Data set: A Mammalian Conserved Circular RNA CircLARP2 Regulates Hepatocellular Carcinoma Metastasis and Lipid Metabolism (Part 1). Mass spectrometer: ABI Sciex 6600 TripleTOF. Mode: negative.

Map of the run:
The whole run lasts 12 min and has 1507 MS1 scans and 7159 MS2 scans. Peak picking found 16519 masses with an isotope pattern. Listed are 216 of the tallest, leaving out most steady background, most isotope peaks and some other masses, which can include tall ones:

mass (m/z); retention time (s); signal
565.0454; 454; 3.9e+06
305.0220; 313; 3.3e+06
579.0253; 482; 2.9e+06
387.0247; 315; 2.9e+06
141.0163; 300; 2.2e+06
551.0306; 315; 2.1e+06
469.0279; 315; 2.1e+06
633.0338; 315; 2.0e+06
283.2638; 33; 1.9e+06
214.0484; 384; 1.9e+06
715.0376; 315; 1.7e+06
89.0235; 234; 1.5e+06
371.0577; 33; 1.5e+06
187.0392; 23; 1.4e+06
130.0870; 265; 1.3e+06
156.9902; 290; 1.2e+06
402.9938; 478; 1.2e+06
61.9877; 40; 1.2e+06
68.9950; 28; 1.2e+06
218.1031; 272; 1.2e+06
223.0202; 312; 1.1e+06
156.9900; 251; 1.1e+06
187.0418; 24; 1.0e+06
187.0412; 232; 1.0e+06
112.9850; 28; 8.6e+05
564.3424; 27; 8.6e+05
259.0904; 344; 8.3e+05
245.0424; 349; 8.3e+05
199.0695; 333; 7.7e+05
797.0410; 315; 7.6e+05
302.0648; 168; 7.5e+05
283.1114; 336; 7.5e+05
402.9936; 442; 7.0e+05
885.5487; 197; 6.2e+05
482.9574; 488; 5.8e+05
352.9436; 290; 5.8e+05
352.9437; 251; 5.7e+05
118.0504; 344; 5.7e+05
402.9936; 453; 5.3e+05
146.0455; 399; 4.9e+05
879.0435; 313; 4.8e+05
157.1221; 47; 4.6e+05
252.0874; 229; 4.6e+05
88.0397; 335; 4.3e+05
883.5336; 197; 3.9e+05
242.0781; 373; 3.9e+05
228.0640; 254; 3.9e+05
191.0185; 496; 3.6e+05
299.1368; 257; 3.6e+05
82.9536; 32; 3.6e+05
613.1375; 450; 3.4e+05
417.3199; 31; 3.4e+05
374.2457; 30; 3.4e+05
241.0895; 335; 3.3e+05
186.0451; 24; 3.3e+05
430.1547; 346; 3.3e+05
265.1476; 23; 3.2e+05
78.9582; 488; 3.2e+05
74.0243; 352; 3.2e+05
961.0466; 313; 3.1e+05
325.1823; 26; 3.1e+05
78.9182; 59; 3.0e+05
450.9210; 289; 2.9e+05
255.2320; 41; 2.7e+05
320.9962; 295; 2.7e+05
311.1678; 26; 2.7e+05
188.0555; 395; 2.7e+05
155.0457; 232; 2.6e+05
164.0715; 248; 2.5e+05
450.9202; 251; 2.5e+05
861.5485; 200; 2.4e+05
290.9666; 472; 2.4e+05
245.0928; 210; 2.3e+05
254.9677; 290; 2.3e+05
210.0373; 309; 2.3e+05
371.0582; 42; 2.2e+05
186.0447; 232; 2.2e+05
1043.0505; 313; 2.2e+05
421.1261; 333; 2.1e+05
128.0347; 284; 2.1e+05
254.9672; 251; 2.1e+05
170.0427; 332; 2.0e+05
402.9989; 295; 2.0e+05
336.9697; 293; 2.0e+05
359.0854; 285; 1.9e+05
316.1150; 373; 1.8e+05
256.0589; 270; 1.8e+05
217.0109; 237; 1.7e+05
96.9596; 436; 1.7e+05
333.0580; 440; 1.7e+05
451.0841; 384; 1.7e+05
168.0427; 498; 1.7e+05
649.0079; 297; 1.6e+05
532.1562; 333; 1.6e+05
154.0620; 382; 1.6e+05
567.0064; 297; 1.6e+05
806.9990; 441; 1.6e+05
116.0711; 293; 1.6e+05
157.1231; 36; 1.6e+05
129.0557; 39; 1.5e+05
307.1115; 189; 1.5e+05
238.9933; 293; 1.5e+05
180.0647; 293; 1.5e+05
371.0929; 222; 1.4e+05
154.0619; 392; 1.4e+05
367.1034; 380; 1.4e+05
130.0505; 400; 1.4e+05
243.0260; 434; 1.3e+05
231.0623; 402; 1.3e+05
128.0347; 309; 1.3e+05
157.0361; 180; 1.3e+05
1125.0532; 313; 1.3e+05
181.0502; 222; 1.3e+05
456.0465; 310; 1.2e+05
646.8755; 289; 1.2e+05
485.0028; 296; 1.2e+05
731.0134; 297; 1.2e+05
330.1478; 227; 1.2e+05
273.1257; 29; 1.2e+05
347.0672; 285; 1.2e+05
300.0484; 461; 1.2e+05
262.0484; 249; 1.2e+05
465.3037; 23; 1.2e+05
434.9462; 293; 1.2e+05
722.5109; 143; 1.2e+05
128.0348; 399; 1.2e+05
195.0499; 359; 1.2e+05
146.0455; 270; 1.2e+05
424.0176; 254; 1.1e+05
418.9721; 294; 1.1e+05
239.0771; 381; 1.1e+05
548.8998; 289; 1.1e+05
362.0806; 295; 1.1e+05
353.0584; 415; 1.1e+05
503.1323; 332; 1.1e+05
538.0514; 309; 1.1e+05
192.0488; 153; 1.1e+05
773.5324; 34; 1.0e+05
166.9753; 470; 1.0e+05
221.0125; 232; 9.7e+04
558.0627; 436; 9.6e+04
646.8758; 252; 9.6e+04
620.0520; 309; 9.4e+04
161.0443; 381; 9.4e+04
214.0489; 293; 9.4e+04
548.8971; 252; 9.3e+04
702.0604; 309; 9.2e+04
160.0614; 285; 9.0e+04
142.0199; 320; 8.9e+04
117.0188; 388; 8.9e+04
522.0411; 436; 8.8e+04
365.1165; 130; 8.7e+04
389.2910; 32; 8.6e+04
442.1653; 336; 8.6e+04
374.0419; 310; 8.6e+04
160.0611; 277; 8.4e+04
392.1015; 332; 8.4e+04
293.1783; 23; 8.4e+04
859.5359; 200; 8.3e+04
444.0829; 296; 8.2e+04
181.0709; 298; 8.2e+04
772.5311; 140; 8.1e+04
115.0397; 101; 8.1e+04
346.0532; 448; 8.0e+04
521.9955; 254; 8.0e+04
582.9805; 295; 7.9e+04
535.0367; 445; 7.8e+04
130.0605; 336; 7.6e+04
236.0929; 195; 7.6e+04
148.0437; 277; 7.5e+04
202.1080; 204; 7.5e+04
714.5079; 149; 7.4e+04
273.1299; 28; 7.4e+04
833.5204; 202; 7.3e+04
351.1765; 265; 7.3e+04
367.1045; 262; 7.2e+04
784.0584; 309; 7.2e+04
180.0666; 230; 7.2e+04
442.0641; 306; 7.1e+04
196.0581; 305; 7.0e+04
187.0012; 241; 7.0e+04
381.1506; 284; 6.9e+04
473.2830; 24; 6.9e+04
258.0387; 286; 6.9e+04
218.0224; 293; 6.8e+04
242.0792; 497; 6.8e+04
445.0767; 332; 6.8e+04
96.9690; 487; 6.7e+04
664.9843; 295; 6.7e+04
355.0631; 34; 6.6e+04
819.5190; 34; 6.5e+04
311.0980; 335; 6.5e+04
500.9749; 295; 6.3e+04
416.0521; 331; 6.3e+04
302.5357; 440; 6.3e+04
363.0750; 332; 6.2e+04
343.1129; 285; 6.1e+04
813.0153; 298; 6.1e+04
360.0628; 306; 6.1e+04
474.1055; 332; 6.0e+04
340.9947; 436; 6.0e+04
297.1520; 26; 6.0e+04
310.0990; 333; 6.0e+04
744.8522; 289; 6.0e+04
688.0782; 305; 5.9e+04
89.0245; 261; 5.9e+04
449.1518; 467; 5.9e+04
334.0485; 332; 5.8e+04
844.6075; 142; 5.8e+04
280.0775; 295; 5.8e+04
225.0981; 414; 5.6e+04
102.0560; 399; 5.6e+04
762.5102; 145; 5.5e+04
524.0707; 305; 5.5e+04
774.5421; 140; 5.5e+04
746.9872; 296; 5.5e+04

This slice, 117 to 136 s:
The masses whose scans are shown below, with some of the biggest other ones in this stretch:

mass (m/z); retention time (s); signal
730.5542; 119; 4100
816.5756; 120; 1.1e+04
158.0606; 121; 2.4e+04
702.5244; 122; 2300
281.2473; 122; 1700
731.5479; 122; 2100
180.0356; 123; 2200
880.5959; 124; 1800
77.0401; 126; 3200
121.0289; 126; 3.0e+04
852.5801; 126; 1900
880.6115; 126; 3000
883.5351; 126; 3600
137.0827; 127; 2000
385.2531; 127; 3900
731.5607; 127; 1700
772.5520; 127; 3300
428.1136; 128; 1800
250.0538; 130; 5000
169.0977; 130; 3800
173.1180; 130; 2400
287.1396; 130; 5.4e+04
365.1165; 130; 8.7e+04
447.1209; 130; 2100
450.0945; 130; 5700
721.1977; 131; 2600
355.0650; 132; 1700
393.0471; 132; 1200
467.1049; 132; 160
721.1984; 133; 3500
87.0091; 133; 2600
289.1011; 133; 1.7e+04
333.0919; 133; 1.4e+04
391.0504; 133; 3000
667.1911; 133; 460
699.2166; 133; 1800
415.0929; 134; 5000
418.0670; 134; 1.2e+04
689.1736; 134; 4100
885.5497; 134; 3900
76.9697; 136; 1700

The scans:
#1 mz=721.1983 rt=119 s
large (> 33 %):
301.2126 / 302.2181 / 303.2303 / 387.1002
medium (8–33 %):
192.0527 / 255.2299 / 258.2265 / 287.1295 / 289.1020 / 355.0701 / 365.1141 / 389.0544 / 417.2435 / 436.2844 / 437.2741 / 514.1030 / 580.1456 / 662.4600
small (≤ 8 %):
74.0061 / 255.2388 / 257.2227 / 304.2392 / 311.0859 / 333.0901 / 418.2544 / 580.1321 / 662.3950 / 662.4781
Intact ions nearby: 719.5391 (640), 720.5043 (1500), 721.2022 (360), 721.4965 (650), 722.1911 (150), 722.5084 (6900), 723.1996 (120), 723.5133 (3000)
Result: Ion formula probably C30H34BrN12O5-. This scan alone may not settle the call. The spectrum may be mixed.

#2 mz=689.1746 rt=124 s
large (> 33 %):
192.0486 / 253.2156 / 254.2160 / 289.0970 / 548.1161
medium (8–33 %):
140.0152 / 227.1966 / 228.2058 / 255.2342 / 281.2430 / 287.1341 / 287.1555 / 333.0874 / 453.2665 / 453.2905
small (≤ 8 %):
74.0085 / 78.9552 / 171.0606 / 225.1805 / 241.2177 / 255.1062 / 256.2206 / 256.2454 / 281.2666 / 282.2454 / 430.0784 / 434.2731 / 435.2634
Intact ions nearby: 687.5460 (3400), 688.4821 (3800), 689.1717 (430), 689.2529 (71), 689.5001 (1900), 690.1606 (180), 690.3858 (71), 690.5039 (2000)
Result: Ion formula probably C32H34N4NaO8S2-. Another ion of the same compound would help confirm this. The spectrum may be mixed.

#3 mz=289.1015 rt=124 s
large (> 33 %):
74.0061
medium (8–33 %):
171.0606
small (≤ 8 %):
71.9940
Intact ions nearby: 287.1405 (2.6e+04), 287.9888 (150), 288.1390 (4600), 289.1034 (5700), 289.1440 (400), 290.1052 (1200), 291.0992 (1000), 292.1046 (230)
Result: C15H17N2O2S-; most likely C15H18N2O2S as [M-H]-. No structure assigned.
Assigned peaks:
  74.0061 = C2H4NS-
  171.0606 = C7H11N2OS-
Possible structures for C15H18N2O2S [M-H]- (probability):
  CC1(C)CN2C(=O)C(NC(=O)Cc3ccccc3)C2S1 (in silico) 0.20
  none of these 0.80

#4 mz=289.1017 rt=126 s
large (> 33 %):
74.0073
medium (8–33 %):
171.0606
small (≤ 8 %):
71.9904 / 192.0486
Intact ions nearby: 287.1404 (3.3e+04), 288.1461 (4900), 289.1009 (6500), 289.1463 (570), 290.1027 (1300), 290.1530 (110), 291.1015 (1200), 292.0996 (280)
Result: C15H17N2O2S-; most likely C15H18N2O2S as [M-H]-. No structure assigned.
Assigned peaks:
  71.9904 = C2H2NS-
  74.0073 = C2H4NS-
  171.0606 = C7H11N2OS-
  192.0486 = C10H10NOS- loss of C5H7NO
Possible structures for C15H18N2O2S [M-H]- (probability):
  CC1(C)CN2C(=O)C(NC(=O)Cc3ccccc3)C2S1 (in silico) 0.20
  none of these 0.80

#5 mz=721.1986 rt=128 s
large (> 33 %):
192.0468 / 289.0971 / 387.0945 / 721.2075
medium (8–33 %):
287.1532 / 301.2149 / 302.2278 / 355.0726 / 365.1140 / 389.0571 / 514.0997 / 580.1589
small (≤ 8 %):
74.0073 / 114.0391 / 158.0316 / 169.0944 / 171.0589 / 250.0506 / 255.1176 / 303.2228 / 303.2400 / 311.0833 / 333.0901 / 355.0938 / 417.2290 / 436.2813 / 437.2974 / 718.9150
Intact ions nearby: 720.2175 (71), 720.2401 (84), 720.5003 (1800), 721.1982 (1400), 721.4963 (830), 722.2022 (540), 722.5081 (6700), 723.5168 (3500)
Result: Ranked ion formulas (unconfirmed): C30H43O16P2- 0.17. The spectrum may be mixed.

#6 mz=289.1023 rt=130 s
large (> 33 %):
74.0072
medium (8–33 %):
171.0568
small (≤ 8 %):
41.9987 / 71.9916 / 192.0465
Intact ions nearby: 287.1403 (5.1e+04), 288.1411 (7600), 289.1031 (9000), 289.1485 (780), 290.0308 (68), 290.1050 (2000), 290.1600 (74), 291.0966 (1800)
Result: C15H17N2O2S-; most likely C15H18N2O2S as [M-H]-. No structure assigned.
Assigned peaks:
  71.9916 = C2H2NS-
  74.0072 = C2H4NS-
  171.0568 = C10H7N2O-
Possible structures for C15H18N2O2S [M-H]- (probability):
  CC1(C)CN2C(=O)C(NC(=O)Cc3ccccc3)C2S1 (in silico) 0.20
  none of these 0.80

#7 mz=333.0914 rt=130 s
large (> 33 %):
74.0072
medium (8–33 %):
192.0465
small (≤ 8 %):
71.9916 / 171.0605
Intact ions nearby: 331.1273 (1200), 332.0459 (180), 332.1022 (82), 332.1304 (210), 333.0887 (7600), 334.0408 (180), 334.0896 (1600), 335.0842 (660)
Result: [M-H]- of C16H18N2O4S: Penicillin G, CC1(C)SC2C(NC(=O)Cc3ccccc3)C(=O)N2C1C(=O)O, or an isomer much like it. Class: Peptidomimetics.
Assigned peaks:
  71.9916 = C2H2NS-
  74.0072 = C2H4NS-

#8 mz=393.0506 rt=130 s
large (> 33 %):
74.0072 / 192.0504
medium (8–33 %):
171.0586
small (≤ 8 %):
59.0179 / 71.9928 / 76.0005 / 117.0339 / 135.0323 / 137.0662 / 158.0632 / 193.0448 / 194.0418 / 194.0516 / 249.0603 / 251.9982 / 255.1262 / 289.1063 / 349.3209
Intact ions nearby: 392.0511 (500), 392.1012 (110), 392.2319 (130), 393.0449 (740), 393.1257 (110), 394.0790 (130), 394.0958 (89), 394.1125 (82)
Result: Formula only (level 4): C18H13F3N2O3S, [M-H]-.
Assigned peaks:
  74.0072 = C2H4NS-

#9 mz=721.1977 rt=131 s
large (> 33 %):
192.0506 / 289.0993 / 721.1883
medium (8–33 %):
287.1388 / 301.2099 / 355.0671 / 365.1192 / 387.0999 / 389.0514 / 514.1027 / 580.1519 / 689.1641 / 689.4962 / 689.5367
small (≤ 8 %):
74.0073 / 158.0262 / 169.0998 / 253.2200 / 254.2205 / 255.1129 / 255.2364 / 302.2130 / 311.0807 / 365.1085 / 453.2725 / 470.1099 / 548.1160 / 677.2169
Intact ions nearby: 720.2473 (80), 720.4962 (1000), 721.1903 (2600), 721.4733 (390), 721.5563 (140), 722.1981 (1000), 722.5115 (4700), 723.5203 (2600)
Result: Ion formula probably C30H34BrN12O5-. This scan alone may not settle the call.
Assigned peaks:
  255.1129 = C15H15N2O2-
  689.1641 = C29H30BrN12O4- loss of CH4O
  721.1883 = precursor
Possible structures for C30H35BrN12O5 [M-H]- (probability):
  Brostallicin, C=C(Br)C(=O)Nc1cc(C(=O)Nc2cc(C(=O)Nc3cc(C(=O)Nc4cc(C(=O)NCCNC(=N)N)n(C)c4)n(C)c3)n(C)c2)n(C)c1 0.18
  none of these 0.82

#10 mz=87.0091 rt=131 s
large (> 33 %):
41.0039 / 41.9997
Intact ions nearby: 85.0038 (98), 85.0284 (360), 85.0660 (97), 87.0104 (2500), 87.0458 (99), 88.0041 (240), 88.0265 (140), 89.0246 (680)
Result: The ion is C3H3O3-.
Assigned peaks:
  41.0039 = C2HO- loss of CH2O2

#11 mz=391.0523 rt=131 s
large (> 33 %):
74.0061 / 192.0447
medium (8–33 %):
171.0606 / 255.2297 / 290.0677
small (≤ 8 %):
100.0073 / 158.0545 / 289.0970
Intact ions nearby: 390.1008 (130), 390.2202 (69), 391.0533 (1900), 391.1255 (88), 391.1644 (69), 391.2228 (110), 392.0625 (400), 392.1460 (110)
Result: Ranked ion formulas (unconfirmed): C18H16ClN2O4S- 0.10.

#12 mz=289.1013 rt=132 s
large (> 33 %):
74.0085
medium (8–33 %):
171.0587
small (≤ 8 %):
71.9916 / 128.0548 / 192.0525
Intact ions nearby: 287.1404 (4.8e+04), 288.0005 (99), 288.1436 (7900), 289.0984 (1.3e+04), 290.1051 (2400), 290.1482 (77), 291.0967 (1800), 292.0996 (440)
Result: C15H17N2O2S-; most likely C15H18N2O2S as [M-H]-. No structure assigned.

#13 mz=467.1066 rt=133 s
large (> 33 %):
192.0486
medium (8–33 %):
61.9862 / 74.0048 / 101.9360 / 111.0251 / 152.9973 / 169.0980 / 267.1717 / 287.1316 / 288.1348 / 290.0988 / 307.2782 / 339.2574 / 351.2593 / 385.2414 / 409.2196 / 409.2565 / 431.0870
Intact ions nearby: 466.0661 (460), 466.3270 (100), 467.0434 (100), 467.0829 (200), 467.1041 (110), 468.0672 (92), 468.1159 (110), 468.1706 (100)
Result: Ranked ion formulas (unconfirmed): C19H23N4O6S2- 0.12. The spectrum may be mixed.

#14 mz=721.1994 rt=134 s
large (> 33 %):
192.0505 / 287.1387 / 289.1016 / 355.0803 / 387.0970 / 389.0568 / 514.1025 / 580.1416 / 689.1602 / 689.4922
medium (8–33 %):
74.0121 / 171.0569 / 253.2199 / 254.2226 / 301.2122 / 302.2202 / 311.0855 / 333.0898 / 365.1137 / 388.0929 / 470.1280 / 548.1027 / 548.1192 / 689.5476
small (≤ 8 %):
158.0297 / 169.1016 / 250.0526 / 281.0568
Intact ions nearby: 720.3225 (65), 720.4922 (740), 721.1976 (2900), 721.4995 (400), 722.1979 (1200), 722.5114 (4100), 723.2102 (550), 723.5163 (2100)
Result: Ion formula probably C30H34BrN12O5-. This scan alone may not settle the call.
Assigned peaks:
  169.1016 = C13H13-
  171.0569 = C10H7N2O-
Possible structures for C30H35BrN12O5 [M-H]- (probability):
  Brostallicin, C=C(Br)C(=O)Nc1cc(C(=O)Nc2cc(C(=O)Nc3cc(C(=O)Nc4cc(C(=O)NCCNC(=N)N)n(C)c4)n(C)c3)n(C)c2)n(C)c1 0.18
  none of these 0.82

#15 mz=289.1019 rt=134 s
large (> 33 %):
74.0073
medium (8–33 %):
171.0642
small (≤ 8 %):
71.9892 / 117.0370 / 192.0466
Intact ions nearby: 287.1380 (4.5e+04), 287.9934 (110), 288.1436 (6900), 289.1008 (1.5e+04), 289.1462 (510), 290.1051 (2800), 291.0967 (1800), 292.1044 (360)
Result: C15H17N2O2S-; most likely C15H18N2O2S as [M-H]-. No structure assigned.
Assigned peaks:
  74.0073 = C2H4NS-
  117.0370 = C5H9OS-
Possible structures for C15H18N2O2S [M-H]- (probability):
  CC1(C)CN2C(=O)C(NC(=O)Cc3ccccc3)C2S1 (in silico) 0.20
  none of these 0.80

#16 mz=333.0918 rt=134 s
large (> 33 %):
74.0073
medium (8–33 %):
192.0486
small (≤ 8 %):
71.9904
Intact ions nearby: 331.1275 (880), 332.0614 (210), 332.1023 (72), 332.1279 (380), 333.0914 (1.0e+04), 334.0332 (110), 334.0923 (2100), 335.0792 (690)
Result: [M-H]- of C16H18N2O4S: Penicillin G, CC1(C)SC2C(NC(=O)Cc3ccccc3)C(=O)N2C1C(=O)O, or an isomer much like it.
Assigned peaks:
  71.9904 = C2H2NS-
  74.0073 = C2H4NS-
  192.0486 = C10H10NOS-

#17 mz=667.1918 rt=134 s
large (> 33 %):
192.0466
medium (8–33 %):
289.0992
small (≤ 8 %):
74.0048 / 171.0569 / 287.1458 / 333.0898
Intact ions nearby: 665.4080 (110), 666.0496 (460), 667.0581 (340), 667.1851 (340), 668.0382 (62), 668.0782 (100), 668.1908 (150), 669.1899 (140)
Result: The ion is C32H35N4O8S2-.
Assigned peaks:
  171.0569 = C10H7N2O-

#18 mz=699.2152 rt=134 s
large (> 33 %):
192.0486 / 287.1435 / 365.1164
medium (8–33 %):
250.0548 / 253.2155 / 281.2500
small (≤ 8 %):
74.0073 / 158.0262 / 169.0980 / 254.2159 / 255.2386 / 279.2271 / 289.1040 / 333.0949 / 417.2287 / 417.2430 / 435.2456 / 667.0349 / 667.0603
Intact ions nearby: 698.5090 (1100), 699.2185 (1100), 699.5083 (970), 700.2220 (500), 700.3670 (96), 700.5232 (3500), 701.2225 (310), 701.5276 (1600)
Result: Ranked ion formulas (unconfirmed): C39H34F3N2O5S- 0.28. The spectrum may be mixed.

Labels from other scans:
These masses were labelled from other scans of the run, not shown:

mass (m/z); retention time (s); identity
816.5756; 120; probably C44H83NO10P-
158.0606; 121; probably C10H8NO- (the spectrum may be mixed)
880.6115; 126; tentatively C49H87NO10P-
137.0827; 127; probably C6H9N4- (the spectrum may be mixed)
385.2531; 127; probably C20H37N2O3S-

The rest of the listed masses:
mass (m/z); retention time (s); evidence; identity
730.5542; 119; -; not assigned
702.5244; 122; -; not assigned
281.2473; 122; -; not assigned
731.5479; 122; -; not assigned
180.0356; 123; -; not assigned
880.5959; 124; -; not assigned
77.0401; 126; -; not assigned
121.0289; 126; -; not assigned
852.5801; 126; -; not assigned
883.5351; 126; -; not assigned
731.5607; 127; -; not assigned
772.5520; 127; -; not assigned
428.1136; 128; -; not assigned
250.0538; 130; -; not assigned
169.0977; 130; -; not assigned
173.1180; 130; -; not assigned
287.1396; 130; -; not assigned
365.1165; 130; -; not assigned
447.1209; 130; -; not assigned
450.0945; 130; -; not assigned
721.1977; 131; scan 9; tentatively C30H34BrN12O5-
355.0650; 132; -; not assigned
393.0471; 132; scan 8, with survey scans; probably an isotope peak of 391.0504, and not the ion that its scan alone suggests
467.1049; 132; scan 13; not assigned
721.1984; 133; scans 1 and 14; tentatively C30H34BrN12O5- (the spectrum may be mixed)
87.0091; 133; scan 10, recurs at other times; C3H3O3- (perhaps background, or a peak's tail)
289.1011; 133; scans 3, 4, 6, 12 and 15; probably C15H18N2O2S [M-H]-
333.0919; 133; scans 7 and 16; Penicillin G or an isomer, C16H18N2O4S [M-H]-
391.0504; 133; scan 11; not assigned
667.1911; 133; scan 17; C32H35N4O8S2-
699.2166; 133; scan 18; not assigned
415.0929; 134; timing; probably [M-H+CH3COONa]- of the molecule that gives 333.0919 (Penicillin G or an isomer)
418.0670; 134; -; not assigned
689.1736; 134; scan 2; tentatively C32H34N4NaO8S2- (the spectrum may be mixed)
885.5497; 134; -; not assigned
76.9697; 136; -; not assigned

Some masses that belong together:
- At 133 s, 2 masses probably come from one molecule, Penicillin G or an isomer (C16H18N2O4S): 333.0919 [M-H]- and 415.0929 [M-H+CH3COONa]-.